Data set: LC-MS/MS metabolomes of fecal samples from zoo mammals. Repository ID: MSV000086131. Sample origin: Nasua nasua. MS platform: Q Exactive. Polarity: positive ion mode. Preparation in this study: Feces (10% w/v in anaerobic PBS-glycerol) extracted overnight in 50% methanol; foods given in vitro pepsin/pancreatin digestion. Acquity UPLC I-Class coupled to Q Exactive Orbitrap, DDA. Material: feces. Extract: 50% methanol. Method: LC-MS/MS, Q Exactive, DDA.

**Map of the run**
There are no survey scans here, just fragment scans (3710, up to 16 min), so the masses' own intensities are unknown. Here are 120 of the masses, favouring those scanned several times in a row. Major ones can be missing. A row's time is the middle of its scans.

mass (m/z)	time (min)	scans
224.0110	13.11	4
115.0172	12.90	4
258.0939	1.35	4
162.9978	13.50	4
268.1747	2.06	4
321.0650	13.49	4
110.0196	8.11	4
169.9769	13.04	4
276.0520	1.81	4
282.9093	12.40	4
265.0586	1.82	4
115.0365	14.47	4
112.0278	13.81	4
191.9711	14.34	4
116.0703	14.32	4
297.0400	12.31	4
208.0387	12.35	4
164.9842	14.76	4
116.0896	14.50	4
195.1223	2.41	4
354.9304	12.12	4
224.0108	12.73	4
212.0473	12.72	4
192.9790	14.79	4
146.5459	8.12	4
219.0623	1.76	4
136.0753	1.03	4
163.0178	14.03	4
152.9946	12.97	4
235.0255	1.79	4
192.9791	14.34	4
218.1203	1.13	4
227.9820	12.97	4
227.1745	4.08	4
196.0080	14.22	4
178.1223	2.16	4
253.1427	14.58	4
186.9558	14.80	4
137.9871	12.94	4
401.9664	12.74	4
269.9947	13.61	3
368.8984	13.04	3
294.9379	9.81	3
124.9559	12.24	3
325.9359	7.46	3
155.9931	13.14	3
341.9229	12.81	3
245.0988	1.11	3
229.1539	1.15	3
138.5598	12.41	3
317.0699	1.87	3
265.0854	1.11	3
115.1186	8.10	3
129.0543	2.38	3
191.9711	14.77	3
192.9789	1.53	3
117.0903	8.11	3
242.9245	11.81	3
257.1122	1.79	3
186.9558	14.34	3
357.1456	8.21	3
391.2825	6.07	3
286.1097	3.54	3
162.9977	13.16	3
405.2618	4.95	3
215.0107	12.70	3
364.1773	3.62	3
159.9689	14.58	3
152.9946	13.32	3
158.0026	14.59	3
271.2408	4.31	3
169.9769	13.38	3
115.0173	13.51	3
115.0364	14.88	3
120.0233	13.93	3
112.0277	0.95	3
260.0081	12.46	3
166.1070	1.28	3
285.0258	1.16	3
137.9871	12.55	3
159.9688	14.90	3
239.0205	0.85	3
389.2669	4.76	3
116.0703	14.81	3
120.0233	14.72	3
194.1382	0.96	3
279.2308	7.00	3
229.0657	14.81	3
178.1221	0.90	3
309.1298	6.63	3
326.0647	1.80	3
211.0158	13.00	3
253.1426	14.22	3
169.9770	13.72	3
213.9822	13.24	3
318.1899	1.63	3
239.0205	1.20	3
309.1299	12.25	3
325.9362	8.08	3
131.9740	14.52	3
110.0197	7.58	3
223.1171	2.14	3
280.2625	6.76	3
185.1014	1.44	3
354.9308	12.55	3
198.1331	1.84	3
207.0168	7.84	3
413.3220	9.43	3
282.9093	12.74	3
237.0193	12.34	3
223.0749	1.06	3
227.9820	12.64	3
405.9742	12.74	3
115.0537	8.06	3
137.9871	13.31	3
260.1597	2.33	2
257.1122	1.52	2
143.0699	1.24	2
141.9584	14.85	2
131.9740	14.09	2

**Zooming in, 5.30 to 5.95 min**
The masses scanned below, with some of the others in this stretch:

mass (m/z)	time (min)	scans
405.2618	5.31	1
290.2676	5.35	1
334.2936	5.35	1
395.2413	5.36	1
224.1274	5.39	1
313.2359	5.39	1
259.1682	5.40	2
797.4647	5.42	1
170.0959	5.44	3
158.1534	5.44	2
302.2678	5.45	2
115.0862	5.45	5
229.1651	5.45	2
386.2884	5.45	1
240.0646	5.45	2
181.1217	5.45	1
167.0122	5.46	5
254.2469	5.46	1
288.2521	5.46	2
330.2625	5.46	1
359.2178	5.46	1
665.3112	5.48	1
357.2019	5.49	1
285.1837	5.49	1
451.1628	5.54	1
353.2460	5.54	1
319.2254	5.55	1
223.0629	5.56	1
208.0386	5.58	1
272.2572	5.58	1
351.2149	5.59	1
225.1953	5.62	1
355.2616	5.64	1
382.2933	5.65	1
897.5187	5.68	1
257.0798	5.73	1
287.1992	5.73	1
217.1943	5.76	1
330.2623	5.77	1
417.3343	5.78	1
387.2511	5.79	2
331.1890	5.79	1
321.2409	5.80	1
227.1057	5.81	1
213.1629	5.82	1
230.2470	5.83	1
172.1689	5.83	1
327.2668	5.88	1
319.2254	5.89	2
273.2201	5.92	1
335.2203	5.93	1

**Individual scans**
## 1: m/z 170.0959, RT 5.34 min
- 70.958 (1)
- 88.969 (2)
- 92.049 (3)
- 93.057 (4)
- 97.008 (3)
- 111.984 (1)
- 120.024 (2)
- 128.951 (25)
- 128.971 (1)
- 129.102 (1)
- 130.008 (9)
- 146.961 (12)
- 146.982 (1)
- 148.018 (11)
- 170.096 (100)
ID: Best ion formula, uncertain: C12H12N+.

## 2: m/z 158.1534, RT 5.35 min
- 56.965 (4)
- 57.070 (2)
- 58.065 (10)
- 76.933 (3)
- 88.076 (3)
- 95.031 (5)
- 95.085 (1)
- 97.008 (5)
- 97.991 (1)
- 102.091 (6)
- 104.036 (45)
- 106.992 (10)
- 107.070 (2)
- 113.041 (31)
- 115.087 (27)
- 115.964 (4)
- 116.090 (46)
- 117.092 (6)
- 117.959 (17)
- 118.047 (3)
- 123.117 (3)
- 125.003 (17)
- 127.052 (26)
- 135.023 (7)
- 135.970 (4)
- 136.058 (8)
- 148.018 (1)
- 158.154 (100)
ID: Best ion formula, uncertain: C9H20NO+. Much of the strong signal is not assigned to this ion.

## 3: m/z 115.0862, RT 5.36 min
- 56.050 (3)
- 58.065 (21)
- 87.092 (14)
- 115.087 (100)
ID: [M+H]+ of C5H10N2O; best candidate, uncertain: 1,3-Dimethyl-2-imidazolidinone, CN1CCN(C)C1=O. (p = 0.68).
Fragment ions: 56.050: C3H6N+ loss of C2H5NO; 58.065: C3H8N+ loss of C2H3NO; 87.092: C4H11N2+ loss of CO; 115.087: C5H11N2O+ (precursor)
Possible structures for C5H10N2O [M+H]+ (probability): 1,3-Dimethyl-2-imidazolidinone, CN1CCN(C)C1=O (0.68); 1-methylpiperazin-2-one, CN1CCNCC1=O (0.07); something else (0.25)

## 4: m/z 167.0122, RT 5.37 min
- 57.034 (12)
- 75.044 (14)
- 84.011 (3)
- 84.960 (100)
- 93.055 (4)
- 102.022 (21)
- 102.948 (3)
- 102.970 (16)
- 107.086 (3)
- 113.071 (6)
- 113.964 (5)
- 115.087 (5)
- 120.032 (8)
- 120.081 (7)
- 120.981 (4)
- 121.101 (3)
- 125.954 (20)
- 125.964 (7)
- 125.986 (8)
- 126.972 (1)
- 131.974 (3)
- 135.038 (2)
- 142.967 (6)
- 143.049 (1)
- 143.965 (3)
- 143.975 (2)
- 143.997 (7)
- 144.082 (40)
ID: Likely calcium adduct ion: CaC5H7N2O2+. (p = 0.60)

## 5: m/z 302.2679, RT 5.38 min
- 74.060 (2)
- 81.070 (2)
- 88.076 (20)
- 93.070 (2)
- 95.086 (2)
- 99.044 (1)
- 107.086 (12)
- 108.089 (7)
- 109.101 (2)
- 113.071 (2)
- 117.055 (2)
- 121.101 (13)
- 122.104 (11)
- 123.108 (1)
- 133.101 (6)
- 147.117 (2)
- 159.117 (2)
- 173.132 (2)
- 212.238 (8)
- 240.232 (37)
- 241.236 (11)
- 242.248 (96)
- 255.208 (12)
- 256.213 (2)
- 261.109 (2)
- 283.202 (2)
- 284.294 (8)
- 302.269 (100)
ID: Best ion formula, uncertain: C17H36NO3+. (p = 0.89).
Fragment ions: 88.076: C4H10NO+; 107.086: C8H11+; 121.101: C9H13+; 133.101: C10H13+; 212.238: C14H30N+ loss of C3H6O3; 240.232: C15H30NO+ loss of C2H6O2; 242.248: C15H32NO+ loss of C2H4O2; 302.269: C17H36NO3+ (precursor)
Possible structures for C17H35NO3 [M+H]+ (probability): 3-[dodecyl(2-hydroxyethyl)amino]propanoic acid, CCCCCCCCCCCCN(CCO)CCC(=O)O (0.25); something else (0.75)

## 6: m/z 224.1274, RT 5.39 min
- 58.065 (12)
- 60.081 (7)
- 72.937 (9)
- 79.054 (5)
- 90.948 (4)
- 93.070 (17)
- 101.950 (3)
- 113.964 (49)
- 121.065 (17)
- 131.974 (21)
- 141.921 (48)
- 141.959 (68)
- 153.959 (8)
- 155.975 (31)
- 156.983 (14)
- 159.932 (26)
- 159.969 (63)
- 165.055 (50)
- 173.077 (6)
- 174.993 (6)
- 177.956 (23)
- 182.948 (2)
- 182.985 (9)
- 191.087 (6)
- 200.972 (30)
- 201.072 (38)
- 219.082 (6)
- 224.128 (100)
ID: Best ion formula, uncertain: C12H18NO3+. This spectrum alone may not be enough to confirm it. Much of the strong signal is not assigned to this ion.

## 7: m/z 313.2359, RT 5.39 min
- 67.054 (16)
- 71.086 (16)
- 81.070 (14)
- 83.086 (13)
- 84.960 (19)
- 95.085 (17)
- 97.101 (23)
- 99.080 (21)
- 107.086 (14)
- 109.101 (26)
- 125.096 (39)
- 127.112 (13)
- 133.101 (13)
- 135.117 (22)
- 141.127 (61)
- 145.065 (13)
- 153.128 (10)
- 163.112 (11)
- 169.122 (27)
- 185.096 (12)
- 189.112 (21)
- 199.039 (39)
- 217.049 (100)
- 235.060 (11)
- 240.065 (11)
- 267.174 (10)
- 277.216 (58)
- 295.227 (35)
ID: Composition C18H33O4+; not identified further. (p = 1.00).
Fragment ions: 67.054: C5H7+; 71.086: C5H11+; 81.070: C6H9+; 83.086: C6H11+; 95.085: C7H11+; 97.101: C7H13+; 99.080: C6H11O+; 107.086: C8H11+; 109.101: C8H13+; 125.096: C8H13O+; 127.112: C8H15O+; 133.101: C10H13+; 135.117: C10H15+; 141.127: C9H17O+; 145.065: C10H9O+; 153.128: C10H17O+; 163.112: C11H15O+; 169.122: C10H17O2+; 189.112: C9H17O4+; 277.216: C18H29O2+ loss of 2 H2O; 295.227: C18H31O3+ loss of H2O

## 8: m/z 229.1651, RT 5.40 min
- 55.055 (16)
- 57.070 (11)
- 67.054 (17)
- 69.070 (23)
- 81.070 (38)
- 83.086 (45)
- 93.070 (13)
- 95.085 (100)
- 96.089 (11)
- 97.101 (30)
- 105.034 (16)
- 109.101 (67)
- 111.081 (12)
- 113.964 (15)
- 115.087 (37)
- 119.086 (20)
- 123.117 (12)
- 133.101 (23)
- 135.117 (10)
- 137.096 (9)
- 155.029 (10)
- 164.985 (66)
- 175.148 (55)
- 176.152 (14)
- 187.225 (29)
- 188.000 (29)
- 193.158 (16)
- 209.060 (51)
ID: Composition C10H21N4O2+; not identified further. This scan alone may not settle the call. (p = 0.95).
Fragment ions: 55.055: C4H7+; 57.070: C4H9+; 67.054: C5H7+; 69.070: C5H9+; 81.070: C6H9+; 83.086: C6H11+; 93.070: C7H9+; 95.085: C7H11+; 97.101: C7H13+; 105.034: C7H5O+; 109.101: C8H13+; 111.081: C7H11O+; 115.087: C5H11N2O+
Possible structures for C5H10N2O [2M+H]+ (probability): N-Nitrosopiperidine (NPIP), O=NN1CCCCC1 (0.15); 1,3-Dimethyl-2-imidazolidinone, CN1CCN(C)C1=O (0.06); something else (0.79)

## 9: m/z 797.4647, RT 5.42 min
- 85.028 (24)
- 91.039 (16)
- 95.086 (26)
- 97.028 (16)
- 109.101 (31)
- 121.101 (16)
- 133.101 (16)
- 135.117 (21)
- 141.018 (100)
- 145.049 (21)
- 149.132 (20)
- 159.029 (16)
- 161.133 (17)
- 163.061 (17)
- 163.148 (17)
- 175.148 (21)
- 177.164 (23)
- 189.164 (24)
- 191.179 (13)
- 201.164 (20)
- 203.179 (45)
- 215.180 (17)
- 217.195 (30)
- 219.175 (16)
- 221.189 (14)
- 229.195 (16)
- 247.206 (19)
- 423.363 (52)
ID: Tentatively Soyasaponin III, CC1(C)CC(O)C2(C)CCC3(C)C(=CCC4C5(C)CCC(OC6OC(C(=O)O)C(O)C(O)C6OC6OC(CO)C(O)C(O)C6O)C(C)(CO)C5CCC43C)C2C1 or a related isomer (C42H68O14, [M+H]+). (p = 0.52).
Fragment ions: 85.028: C4H5O2+; 91.039: C3H7O3+; 95.086: C7H11+; 97.028: C5H5O2+; 109.101: C8H13+; 121.101: C9H13+; 133.101: C10H13+; 135.117: C10H15+; 141.018: C6H5O4+; 145.049: C6H9O4+; 149.132: C11H17+; 159.029: C6H7O5+; 161.133: C12H17+; 163.061: C6H11O5+; 163.148: C12H19+; 175.148: C13H19+; 177.164: C13H21+; 189.164: C14H21+; 191.179: C14H23+; 201.164: C15H21+; 203.179: C15H23+; 215.180: C16H23+; 217.195: C16H25+; 219.175: C15H23O+; 221.189: C15H25O+; 229.195: C17H25+; 247.206: C17H27O+; 423.363: C30H47O+
Possible structures for C42H68O14 [M+H]+ (probability): Soyasaponin III, CC1(C)CC(O)C2(C)CCC3(C)C(=CCC4C5(C)CCC(OC6OC(C(=O)O)C(O)C(O)C6OC6OC(CO)C(O)C(O)C6O)C(C)(CO)C5CCC43C)C2C1 (0.29); something else (0.71)

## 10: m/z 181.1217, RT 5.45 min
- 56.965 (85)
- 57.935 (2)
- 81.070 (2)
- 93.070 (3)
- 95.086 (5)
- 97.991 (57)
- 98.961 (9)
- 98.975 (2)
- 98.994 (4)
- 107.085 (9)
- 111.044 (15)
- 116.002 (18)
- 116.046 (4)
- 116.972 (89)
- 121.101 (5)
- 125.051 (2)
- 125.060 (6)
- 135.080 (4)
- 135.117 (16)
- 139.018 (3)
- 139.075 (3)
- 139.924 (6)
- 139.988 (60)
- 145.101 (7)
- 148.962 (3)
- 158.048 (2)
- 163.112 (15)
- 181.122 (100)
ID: Composition C11H17O2+; not identified further. Much of the strong signal is not assigned to this ion.

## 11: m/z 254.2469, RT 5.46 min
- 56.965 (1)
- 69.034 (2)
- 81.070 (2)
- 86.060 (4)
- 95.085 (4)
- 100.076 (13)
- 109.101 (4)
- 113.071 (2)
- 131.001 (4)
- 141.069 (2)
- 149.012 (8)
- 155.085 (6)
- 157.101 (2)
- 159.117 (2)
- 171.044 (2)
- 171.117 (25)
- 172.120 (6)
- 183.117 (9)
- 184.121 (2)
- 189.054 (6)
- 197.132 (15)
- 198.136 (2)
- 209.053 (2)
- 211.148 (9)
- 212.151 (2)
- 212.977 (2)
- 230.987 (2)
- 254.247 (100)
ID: Composition C16H32NO+; not identified further. This scan alone may not settle the call.

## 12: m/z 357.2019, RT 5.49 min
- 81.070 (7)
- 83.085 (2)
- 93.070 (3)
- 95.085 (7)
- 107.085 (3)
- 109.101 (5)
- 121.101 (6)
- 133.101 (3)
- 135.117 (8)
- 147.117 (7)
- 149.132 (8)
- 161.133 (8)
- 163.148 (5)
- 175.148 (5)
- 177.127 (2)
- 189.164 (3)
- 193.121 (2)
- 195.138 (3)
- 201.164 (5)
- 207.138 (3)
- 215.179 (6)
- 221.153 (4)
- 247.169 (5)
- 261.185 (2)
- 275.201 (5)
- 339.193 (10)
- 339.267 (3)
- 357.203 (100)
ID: Ion C20H30NaO4+, likely [M+Na]+ of C20H30O4; structure open. (p = 0.77).
Fragment ions: 81.070: C6H9+; 83.085: C6H11+; 93.070: C7H9+; 95.085: C7H11+; 107.085: C8H11+; 109.101: C8H13+; 121.101: C9H13+; 133.101: C10H13+; 135.117: C10H15+; 147.117: C11H15+; 149.132: C11H17+; 161.133: C12H17+; 163.148: C12H19+; 175.148: C13H19+; 177.127: C12H17O+; 189.164: C14H21+; 195.138: C12H19O2+; 201.164: C15H21+; 207.138: C13H19O2+; 215.179: C16H23+; 221.153: C14H21O2+; 247.169: C16H23O2+; 261.185: C17H25O2+ loss of C3H5NaO2; 275.201: C18H27O2+ loss of C2H3NaO2; 339.193: C20H28NaO3+ loss of H2O; 357.203: C20H30NaO4+ (precursor)

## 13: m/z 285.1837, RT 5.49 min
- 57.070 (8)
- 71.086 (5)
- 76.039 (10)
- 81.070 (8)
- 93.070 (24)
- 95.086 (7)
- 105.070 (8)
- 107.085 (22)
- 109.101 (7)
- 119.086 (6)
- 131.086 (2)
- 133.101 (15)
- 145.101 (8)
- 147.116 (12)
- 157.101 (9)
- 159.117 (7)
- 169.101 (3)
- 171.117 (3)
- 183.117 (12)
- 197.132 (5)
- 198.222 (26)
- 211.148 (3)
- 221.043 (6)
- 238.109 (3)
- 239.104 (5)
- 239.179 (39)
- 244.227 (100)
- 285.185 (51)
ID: Best ion formula, uncertain: C19H25O2+. May be an in-source fragment.

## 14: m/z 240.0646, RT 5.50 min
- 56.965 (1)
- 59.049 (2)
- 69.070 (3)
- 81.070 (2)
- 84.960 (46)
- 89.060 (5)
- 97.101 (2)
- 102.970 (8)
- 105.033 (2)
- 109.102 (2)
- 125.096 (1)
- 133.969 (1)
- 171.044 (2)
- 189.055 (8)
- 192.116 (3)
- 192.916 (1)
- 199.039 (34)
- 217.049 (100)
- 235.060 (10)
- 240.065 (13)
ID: Likely calcium adduct ion: CaC8H14N3O3+. (p = 0.84)

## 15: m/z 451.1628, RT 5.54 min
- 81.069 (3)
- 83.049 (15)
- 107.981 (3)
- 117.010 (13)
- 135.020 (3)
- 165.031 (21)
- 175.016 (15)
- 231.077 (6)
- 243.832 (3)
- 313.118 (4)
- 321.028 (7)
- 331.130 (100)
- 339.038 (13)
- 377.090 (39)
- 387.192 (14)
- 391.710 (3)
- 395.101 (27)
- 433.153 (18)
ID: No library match. Ranked ion formulas (unconfirmed): C19H33O8P2+ 0.68; C24H29NaO5P+ 0.13. If right, neutral C19H32O8P2, [M+H]+. Under C19H33O8P2+: fragment formulas: 433.153 C19H31O7P2+, 395.101 C15H25O8P2+, 377.090 C15H23O7P2+, 339.038 C11H17O8P2+, 321.028 C11H15O7P2+, 231.077 C10H16O4P+, 175.016 C6H8O4P+, 165.031 C5H10O4P+, 83.049 C5H7O+. Neutral losses: H2O to 433.153, C4H8 to 395.101.

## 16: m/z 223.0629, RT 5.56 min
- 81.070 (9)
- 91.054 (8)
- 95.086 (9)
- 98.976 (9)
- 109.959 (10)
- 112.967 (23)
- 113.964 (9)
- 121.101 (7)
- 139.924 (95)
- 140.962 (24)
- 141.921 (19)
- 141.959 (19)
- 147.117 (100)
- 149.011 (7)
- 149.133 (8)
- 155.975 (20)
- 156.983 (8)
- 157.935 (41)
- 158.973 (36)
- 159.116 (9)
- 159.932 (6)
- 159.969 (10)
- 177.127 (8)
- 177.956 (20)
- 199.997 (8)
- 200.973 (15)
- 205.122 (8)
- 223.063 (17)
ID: Likely inorganic or metal-containing ion. This scan alone may not settle the call. (p = 0.78)

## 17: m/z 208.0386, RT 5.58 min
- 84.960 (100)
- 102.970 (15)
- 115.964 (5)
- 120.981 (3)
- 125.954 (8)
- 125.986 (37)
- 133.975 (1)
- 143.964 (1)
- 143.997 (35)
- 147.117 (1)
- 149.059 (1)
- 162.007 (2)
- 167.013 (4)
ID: Likely calcium adduct ion: CaC7H10N3O2+. (p = 0.80)

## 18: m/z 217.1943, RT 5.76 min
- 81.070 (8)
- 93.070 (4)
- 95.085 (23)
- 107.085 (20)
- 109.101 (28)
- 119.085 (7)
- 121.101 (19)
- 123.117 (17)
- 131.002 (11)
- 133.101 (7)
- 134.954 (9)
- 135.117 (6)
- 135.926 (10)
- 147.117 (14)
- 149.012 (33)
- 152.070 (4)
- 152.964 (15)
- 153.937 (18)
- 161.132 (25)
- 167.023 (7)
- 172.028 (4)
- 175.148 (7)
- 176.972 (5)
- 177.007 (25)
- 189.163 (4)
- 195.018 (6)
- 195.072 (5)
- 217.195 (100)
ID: Composition C16H25+; not identified further. (p = 1.00).
Fragment ions: 81.070: C6H9+; 93.070: C7H9+; 95.085: C7H11+; 107.085: C8H11+; 109.101: C8H13+; 119.085: C9H11+ loss of C7H14; 121.101: C9H13+ loss of C7H12; 123.117: C9H15+ loss of C7H10; 133.101: C10H13+ loss of C6H12; 135.117: C10H15+ loss of C6H10; 147.117: C11H15+ loss of C5H10; 161.132: C12H17+ loss of C4H8; 175.148: C13H19+ loss of C3H6; 189.163: C14H21+ loss of C2H4; 217.195: C16H25+ (precursor)

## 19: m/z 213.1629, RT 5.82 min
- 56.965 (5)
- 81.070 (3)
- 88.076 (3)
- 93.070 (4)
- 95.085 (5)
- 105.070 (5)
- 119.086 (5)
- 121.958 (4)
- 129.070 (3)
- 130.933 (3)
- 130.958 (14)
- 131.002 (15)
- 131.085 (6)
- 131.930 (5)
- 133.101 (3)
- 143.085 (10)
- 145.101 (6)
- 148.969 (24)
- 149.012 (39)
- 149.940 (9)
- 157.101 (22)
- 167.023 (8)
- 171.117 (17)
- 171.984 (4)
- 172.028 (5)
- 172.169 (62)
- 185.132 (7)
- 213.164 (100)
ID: Best ion formula, uncertain: C16H21+. Much of the strong signal is not assigned to this ion.

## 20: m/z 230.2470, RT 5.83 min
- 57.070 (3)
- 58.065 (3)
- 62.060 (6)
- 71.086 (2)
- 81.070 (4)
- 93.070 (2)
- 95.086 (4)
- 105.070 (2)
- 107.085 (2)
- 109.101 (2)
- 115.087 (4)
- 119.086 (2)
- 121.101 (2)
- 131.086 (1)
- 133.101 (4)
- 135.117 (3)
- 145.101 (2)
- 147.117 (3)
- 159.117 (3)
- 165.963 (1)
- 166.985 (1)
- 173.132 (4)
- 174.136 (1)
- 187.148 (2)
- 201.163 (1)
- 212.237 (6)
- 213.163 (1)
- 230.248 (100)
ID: Composition C14H32NO+; not identified further.

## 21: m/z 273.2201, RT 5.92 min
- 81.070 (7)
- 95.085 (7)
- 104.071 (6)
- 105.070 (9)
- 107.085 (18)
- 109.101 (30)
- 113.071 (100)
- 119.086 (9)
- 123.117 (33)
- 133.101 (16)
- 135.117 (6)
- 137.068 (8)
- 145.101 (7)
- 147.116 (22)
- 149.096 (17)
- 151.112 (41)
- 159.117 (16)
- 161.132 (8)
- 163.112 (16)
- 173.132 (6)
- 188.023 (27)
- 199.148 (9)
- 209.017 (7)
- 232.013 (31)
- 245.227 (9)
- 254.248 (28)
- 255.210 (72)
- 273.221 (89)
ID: Composition C19H29O+; not identified further. (p = 0.99).
Fragment ions: 81.070: C6H9+; 95.085: C7H11+; 105.070: C8H9+; 107.085: C8H11+; 109.101: C8H13+; 119.086: C9H11+; 123.117: C9H15+; 133.101: C10H13+; 135.117: C10H15+; 145.101: C11H13+; 147.116: C11H15+; 149.096: C10H13O+; 151.112: C10H15O+; 159.117: C12H15+; 161.132: C12H17+; 163.112: C11H15O+; 173.132: C13H17+; 199.148: C15H19+ loss of C4H10O; 245.227: C18H29+ loss of CO; 255.210: C19H27+ loss of H2O; 273.221: C19H29O+ (precursor)

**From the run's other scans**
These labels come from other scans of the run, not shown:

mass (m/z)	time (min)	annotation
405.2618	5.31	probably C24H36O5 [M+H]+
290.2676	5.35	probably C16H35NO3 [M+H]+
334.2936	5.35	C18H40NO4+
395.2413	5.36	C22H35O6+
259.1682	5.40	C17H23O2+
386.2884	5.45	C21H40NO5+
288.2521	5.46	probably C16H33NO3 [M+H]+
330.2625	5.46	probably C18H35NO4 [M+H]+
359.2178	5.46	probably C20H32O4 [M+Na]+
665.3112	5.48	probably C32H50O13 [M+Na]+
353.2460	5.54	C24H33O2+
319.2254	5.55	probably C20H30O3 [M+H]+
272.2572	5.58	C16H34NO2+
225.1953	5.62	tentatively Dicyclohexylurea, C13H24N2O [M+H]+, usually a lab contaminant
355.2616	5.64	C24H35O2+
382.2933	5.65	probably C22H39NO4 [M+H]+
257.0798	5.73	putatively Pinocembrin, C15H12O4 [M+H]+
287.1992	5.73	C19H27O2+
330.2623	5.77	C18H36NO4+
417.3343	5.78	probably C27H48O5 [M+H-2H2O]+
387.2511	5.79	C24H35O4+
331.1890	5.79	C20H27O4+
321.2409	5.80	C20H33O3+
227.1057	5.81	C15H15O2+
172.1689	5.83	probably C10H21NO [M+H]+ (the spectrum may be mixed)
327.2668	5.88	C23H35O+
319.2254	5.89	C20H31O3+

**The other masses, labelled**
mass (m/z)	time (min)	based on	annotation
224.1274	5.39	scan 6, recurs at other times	tentatively C12H18NO3+ (the spectrum may be mixed) (perhaps background, or a peak's tail)
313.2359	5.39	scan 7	C18H33O4+
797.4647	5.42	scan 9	tentatively Soyasaponin III or an isomer, C42H68O14 [M+H]+
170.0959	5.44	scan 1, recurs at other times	tentatively C12H12N+ (perhaps background, or a peak's tail)
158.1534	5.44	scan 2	tentatively C9H20NO+ (the spectrum may be mixed)
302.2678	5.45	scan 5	tentatively C17H36NO3+
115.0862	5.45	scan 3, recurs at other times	tentatively 1,3-Dimethyl-2-imidazolidinone, C5H10N2O [M+H]+ (perhaps background, or a peak's tail)
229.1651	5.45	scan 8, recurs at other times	probably C10H21N4O2+ (perhaps background, or a peak's tail)
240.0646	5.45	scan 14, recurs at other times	probably a calcium adduct ion (perhaps background, or a peak's tail)
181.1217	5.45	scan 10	probably C11H17O2+ (the spectrum may be mixed)
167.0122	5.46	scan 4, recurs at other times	probably a calcium adduct ion (perhaps background, or a peak's tail)
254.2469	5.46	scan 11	probably C16H32NO+
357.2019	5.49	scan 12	probably C20H30O4 [M+Na]+
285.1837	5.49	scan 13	tentatively C19H25O2+
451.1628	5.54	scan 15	unknown
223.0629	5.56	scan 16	probably an inorganic or metal-containing ion
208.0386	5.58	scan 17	probably a calcium adduct ion
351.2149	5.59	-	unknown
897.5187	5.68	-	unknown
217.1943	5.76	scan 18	C16H25+
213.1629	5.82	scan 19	tentatively C16H21+ (the spectrum may be mixed)
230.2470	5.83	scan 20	probably C14H32NO+
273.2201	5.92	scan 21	C19H29O+
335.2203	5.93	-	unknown